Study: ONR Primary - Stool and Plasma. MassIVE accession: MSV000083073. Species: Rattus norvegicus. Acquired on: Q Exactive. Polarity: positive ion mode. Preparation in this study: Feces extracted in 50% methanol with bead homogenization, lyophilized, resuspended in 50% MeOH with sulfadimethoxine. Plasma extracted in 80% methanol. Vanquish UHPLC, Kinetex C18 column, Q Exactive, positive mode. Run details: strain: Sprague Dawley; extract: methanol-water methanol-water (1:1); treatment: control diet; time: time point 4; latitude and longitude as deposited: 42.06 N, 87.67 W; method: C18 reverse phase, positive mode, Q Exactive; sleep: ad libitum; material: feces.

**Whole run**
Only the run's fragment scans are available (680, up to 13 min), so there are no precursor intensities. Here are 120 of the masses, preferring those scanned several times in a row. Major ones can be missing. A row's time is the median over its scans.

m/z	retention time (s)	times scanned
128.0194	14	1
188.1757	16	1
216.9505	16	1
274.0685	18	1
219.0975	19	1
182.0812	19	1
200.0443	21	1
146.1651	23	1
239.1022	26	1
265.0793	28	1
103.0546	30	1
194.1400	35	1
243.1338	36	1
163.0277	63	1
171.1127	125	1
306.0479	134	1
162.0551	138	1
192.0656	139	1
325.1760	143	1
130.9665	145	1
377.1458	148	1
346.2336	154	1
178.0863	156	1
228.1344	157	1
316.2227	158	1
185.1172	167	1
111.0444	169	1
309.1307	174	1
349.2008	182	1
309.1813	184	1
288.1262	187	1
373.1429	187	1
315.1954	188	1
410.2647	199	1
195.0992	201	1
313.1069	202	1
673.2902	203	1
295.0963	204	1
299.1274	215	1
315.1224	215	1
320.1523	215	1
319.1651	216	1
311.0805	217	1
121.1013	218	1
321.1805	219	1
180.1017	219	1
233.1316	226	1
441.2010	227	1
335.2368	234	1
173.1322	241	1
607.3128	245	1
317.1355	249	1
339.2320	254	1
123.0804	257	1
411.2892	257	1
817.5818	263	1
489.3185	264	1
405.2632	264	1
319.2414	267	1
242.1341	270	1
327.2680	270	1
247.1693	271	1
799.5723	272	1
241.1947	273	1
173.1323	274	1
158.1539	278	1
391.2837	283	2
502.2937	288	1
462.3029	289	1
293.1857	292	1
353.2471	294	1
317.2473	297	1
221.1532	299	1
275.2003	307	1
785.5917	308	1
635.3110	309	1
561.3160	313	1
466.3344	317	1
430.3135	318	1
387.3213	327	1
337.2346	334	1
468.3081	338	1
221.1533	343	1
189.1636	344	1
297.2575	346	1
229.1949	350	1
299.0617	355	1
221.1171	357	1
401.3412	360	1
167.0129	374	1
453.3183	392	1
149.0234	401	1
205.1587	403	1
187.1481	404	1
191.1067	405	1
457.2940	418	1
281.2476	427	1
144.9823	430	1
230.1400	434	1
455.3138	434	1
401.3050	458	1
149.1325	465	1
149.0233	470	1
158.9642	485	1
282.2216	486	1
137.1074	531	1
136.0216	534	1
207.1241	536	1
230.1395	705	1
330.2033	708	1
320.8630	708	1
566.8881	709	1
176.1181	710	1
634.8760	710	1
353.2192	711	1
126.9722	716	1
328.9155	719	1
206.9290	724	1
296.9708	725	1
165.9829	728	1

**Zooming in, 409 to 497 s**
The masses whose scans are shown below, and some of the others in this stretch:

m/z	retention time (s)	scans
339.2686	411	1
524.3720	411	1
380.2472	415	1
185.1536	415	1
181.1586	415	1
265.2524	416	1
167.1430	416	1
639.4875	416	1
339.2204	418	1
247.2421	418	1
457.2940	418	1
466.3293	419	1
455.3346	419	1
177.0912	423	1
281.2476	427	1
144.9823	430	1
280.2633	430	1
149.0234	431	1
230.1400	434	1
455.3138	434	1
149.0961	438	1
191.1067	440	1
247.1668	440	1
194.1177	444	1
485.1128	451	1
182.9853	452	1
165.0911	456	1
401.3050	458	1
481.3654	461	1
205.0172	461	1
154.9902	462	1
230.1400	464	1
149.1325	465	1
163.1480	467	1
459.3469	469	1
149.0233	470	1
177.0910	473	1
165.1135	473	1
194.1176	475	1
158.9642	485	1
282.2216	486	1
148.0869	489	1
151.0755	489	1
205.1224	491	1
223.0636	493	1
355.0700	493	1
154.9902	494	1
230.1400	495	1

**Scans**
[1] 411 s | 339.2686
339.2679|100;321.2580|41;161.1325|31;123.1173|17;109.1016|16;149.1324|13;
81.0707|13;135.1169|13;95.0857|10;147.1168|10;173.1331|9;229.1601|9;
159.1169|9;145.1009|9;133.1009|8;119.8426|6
The ion is C24H35O+.
Fragment ions:
  339.2679 C24H35O+ (precursor)
  321.2580 C24H33+ (H2O lost)
  229.1601 C16H21O+
  173.1331 C13H17+
  161.1325 C12H17+
  159.1169 C12H15+
  149.1324 C11H17+
  147.1168 C11H15+
  145.1009 C11H13+
  135.1169 C10H15+
  133.1009 C10H13+
  123.1173 C9H15+
  109.1016 C8H13+
  95.0857 C7H11+
  81.0707 C6H9+

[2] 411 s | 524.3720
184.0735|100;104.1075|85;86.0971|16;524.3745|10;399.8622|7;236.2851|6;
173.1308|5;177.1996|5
Level 3: LPC 18:0 | C26H54NO7P | [M+H]+. The spectrum gives chain length, not branching or attachment site.
Fragment ions:
  524.3745 C26H55NO7P+ (precursor)
  184.0735 C5H15NO4P+
  104.1075 C5H14NO+
  86.0971 C5H12N+

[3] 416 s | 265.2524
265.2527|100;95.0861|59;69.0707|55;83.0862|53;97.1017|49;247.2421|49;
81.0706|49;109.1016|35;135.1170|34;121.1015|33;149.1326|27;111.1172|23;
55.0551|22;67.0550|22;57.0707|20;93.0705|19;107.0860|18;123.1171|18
C18H33O+; most likely C18H34O2 as [M+H-H2O]+. No structure assigned. Class: Fatty Acyls.
Fragment ions:
  265.2527 C18H33O+ (precursor)
  247.2421 C18H31+ (H2O lost)
  149.1326 C11H17+
  135.1170 C10H15+
  123.1171 C9H15+
  121.1015 C9H13+
  111.1172 C8H15+
  109.1016 C8H13+
  107.0860 C8H11+
  97.1017 C7H13+
  95.0861 C7H11+
  93.0705 C7H9+
  83.0862 C6H11+
  81.0706 C6H9+
  69.0707 C5H9+
  67.0550 C5H7+
  57.0707 C4H9+
  55.0551 C4H7+

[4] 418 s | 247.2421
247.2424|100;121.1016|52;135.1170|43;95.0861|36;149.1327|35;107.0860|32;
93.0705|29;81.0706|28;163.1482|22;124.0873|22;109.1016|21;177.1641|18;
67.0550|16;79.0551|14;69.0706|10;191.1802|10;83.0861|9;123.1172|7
Comes out with scan 3, and the two masses fit one molecule, C18H34O2, as [M+H-H2O]+ there and [M+H-2H2O]+ here. That would make the ion C18H31+.
Fragment ions:
  247.2424 C18H31+ (precursor)
  191.1802 C14H23+ (C4H8 lost)
  177.1641 C13H21+ (C5H10 lost)
  163.1482 C12H19+ (C6H12 lost)
  149.1327 C11H17+ (C7H14 lost)
  135.1170 C10H15+
  123.1172 C9H15+
  121.1016 C9H13+
  109.1016 C8H13+
  107.0860 C8H11+
  95.0861 C7H11+
  93.0705 C7H9+
  83.0861 C6H11+
  81.0706 C6H9+
  79.0551 C6H7+
  69.0706 C5H9+
  67.0550 C5H7+

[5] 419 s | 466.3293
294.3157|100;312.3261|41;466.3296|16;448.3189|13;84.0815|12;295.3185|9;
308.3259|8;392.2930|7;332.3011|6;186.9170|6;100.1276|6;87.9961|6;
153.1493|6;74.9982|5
C23H49NO6P+; most likely C23H48NO6P as [M+H]+. No structure assigned.
Fragment ions:
  466.3296 C23H49NO6P+ (precursor)
  448.3189 C23H47NO5P+ (H2O lost)
  392.2930 C20H43NO4P+ (C3H6O2 lost)
  312.3261 C20H42NO+
  294.3157 C20H40N+
  84.0815 C5H10N+
Structure candidates for C23H48NO6P [M+H]+, most likely first:
  CCCCCCCCC=CCCCCCCCCNCCOP(=O)(O)OCC(O)CO (in silico) (9%)
  not listed (91%)

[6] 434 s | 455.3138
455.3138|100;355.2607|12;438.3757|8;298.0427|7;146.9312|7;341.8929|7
Best ion formula, uncertain: C27H44NaO4+. This scan alone may not settle the call.

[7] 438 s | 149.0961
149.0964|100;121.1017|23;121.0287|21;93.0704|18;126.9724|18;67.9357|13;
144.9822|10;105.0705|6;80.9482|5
The ion is C10H13O+.

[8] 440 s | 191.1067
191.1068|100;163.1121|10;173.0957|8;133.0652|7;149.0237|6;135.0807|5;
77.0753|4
C12H15O2+; most likely C12H14O2 as [M+H]+. No structure assigned.
Fragment ions:
  191.1068 C12H15O2+ (precursor)
  173.0957 C12H13O+ (H2O lost)
  163.1121 C11H15O+ (CO lost)
  135.0807 C9H11O+ (C3H4O lost)
  133.0652 C9H9O+ (C3H6O lost)

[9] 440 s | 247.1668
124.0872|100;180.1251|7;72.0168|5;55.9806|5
Best ion formula, uncertain: C12H19N6+. Another ion of the same compound would help confirm this.
Fragment ions:
  180.1251 C8H14N5+ (C4H5N lost)
  124.0872 C6H10N3+

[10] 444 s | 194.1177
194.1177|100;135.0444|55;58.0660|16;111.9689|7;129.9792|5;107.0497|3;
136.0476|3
Tentatively (4-carboxyphenyl)methyl-trimethylazanium, C[N+](C)(C)Cc1ccc(C(=O)O)cc1 (C11H16NO2, [M]+).
Fragment ions:
  194.1177 C11H16NO2+ (precursor)
  135.0444 C8H7O2+ (C3H9N lost)
  107.0497 C7H7O+ (C4H9NO lost)
  58.0660 C3H8N+
Structure candidates for C11H16NO2 [M]+, most likely first:
  (4-carboxyphenyl)methyl-trimethylazanium, C[N+](C)(C)Cc1ccc(C(=O)O)cc1 (58%)
  (3-carboxyphenyl)methyl-trimethylazanium, C[N+](C)(C)Cc1cccc(C(=O)O)c1 (6%)
  not listed (36%)

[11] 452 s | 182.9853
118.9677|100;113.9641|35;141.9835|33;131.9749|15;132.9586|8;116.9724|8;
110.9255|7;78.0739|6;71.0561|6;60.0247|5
Likely inorganic or metal-containing ion.

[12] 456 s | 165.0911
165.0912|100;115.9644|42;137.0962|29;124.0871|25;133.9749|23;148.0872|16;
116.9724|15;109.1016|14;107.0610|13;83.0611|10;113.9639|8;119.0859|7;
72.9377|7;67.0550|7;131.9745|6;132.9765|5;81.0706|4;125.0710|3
Best ion formula, uncertain: C10H13O2+.

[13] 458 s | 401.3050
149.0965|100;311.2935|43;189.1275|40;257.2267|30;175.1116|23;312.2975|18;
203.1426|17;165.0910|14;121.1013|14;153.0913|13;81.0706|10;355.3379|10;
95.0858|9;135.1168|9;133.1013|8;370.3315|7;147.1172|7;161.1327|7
C26H41O3+; most likely C26H40O3 as [M+H]+. No structure assigned.
Fragment ions:
  257.2267 C19H29+
  203.1426 C14H19O+
  189.1275 C13H17O+
  175.1116 C12H15O+
  165.0910 C10H13O2+
  161.1327 C12H17+
  153.0913 C9H13O2+
  149.0965 C10H13O+
  147.1172 C11H15+
  135.1168 C10H15+
  133.1013 C10H13+
  121.1013 C9H13+
  95.0858 C7H11+
  81.0706 C6H9+

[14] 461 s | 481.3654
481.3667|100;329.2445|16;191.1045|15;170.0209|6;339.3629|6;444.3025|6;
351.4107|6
Best ion formula, uncertain: C30H50NaO3+. This scan alone may not settle the call.

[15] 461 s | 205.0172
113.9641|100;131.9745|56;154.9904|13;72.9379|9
Likely inorganic or metal-containing ion.

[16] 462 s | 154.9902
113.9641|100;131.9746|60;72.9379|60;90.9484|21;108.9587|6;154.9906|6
Likely inorganic or metal-containing ion.

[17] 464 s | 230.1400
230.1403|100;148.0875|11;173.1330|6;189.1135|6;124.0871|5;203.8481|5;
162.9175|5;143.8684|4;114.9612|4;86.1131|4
Best ion formula, uncertain: C12H16N5+. This scan alone may not settle the call.

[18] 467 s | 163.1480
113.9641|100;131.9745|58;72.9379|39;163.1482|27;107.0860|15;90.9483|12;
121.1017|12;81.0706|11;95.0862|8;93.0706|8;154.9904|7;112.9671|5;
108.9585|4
The ion is C12H19+. This scan alone may not settle the call. Much of the strong signal is not assigned to this ion.

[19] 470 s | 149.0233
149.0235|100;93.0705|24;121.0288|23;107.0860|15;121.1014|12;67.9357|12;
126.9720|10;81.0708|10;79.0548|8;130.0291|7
Best ion formula, uncertain: C8H5O3+.

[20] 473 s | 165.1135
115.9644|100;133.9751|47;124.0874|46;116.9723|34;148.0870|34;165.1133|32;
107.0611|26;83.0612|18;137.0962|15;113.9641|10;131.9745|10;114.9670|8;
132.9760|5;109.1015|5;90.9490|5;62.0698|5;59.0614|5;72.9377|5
Best ion formula, uncertain: C8H13N4+.

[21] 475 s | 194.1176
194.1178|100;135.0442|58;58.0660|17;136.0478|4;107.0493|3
Tentatively (4-carboxyphenyl)methyl-trimethylazanium, C[N+](C)(C)Cc1ccc(C(=O)O)cc1 (C11H16NO2, [M]+).
Fragment ions:
  194.1178 C11H16NO2+ (precursor)
  135.0442 C8H7O2+ (C3H9N lost)
  107.0493 C7H7O+ (C4H9NO lost)
  58.0660 C3H8N+
Structure candidates for C11H16NO2 [M]+, most likely first:
  (4-carboxyphenyl)methyl-trimethylazanium, C[N+](C)(C)Cc1ccc(C(=O)O)cc1 (57%)
  (3-carboxyphenyl)methyl-trimethylazanium, C[N+](C)(C)Cc1cccc(C(=O)O)c1 (6%)
  not listed (37%)

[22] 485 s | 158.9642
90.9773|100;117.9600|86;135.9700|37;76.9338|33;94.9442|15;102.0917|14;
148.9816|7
Likely salt cluster ion.

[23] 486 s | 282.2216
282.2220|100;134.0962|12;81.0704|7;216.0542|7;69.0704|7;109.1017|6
C20H28N+; most likely C20H27N as [M+H]+. No structure assigned.
Fragment ions:
  282.2220 C20H28N+ (precursor)
  134.0962 C9H12N+
  109.1017 C8H13+
  81.0704 C6H9+
  69.0704 C5H9+
Structure candidates for C20H27N [M+H]+, most likely first:
  DBDPA, CC(C)(C)c1ccc(Nc2ccc(C(C)(C)C)cc2)cc1 (37%)
  CC(C=CC=C(C)C=CC1=C(C)CCCC1(C)C)=CC#N (14%)
  2,3,4,5-tetramethyl-6-(2,3,4,5,6-pentamethylphenyl)pyridine, Cc1nc(-c2c(C)c(C)c(C)c(C)c2C)c(C)c(C)c1C (3%)
  not listed (46%)

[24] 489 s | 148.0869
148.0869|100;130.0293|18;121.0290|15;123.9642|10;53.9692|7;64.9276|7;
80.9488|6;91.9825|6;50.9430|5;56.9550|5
Best ion formula, uncertain: C8H10N3+. This scan alone may not settle the call.

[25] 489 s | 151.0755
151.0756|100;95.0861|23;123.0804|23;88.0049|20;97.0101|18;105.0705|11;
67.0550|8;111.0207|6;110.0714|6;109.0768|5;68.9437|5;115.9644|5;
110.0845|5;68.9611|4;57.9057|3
The ion is C9H11O2+.

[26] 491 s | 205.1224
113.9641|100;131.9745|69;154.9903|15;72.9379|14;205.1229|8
Likely inorganic or metal-containing ion.

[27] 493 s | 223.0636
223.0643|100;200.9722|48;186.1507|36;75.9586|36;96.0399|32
Likely inorganic or metal-containing ion. This scan alone may not settle the call.

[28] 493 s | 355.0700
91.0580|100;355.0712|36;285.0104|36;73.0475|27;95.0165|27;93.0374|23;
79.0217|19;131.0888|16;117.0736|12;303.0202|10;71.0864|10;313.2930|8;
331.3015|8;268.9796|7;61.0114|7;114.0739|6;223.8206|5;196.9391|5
Likely siloxane background ion. This scan alone may not settle the call.

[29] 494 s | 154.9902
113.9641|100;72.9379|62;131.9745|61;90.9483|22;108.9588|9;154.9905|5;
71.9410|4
Likely inorganic or metal-containing ion.

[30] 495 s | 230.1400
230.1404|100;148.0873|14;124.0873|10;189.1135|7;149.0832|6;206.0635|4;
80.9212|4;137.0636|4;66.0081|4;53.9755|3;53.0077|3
Best ion formula, uncertain: C12H16N5+.
Fragment ions:
  230.1404 C12H16N5+ (precursor)
  189.1135 C10H13N4+ (C2H3N lost)
  149.0832 C7H9N4+ (C5H7N lost)
  148.0873 C8H10N3+ (C4H6N2 lost)
  124.0873 C6H10N3+

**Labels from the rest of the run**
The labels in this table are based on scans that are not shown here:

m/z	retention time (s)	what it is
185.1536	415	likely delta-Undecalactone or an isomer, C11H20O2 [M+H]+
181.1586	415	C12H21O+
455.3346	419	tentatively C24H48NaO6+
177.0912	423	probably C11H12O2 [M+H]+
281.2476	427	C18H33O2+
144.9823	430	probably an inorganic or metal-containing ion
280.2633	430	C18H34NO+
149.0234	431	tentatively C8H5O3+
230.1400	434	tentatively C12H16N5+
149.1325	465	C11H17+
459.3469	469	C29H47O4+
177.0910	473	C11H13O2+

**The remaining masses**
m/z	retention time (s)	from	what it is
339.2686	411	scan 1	C24H35O+
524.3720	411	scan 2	LPC 18:0, C26H54NO7P [M+H]+
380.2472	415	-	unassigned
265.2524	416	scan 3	probably C18H34O2 [M+H-H2O]+
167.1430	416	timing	probably [M+H-H2O]+ of the molecule that gives 185.1536 (likely delta-Undecalactone or an isomer)
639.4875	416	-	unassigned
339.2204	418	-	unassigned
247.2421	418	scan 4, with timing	probably [M+H-2H2O]+ of the molecule that gives 265.2524 (C18H34O2)
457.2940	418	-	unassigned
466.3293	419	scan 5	probably C23H48NO6P [M+H]+
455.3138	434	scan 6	tentatively C27H44NaO4+
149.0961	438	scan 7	probably C10H13O+
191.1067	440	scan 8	probably C12H14O2 [M+H]+
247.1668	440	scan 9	tentatively C12H19N6+
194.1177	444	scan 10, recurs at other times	tentatively (4-carboxyphenyl)methyl-trimethylazanium, C11H16NO2 [M]+, usually a lab contaminant (perhaps background, or a peak's tail)
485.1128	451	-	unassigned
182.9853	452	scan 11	probably an inorganic or metal-containing ion
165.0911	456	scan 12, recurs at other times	tentatively C10H13O2+ (perhaps background, or a peak's tail)
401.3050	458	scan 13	probably C26H40O3 [M+H]+
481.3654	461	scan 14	tentatively C30H50NaO3+
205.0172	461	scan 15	probably an inorganic or metal-containing ion
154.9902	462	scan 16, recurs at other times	probably an inorganic or metal-containing ion (perhaps background, or a peak's tail)
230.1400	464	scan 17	tentatively C12H16N5+
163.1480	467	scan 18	probably C12H19+ (the spectrum may be mixed)
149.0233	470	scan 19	tentatively C8H5O3+
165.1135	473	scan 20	tentatively C8H13N4+
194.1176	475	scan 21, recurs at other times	tentatively (4-carboxyphenyl)methyl-trimethylazanium, C11H16NO2 [M]+, usually a lab contaminant (perhaps background, or a peak's tail)
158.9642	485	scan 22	probably a salt cluster ion
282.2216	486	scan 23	probably C20H27N [M+H]+
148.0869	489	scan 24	tentatively C8H10N3+
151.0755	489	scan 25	probably C9H11O2+
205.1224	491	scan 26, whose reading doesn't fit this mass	unassigned
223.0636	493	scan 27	probably an inorganic or metal-containing ion
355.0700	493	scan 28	probably a siloxane background ion
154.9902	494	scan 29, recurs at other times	probably an inorganic or metal-containing ion (perhaps background, or a peak's tail)
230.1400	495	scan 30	tentatively C12H16N5+

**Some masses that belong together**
- At 415 s, 2 masses probably come from one molecule, likely delta-Undecalactone or an isomer (C11H20O2): 185.1536 [M+H]+ and 167.1430 [M+H-H2O]+.
- At 416 s, 2 masses probably come from one molecule, C18H34O2: 265.2524 [M+H-H2O]+ and 247.2421 [M+H-2H2O]+.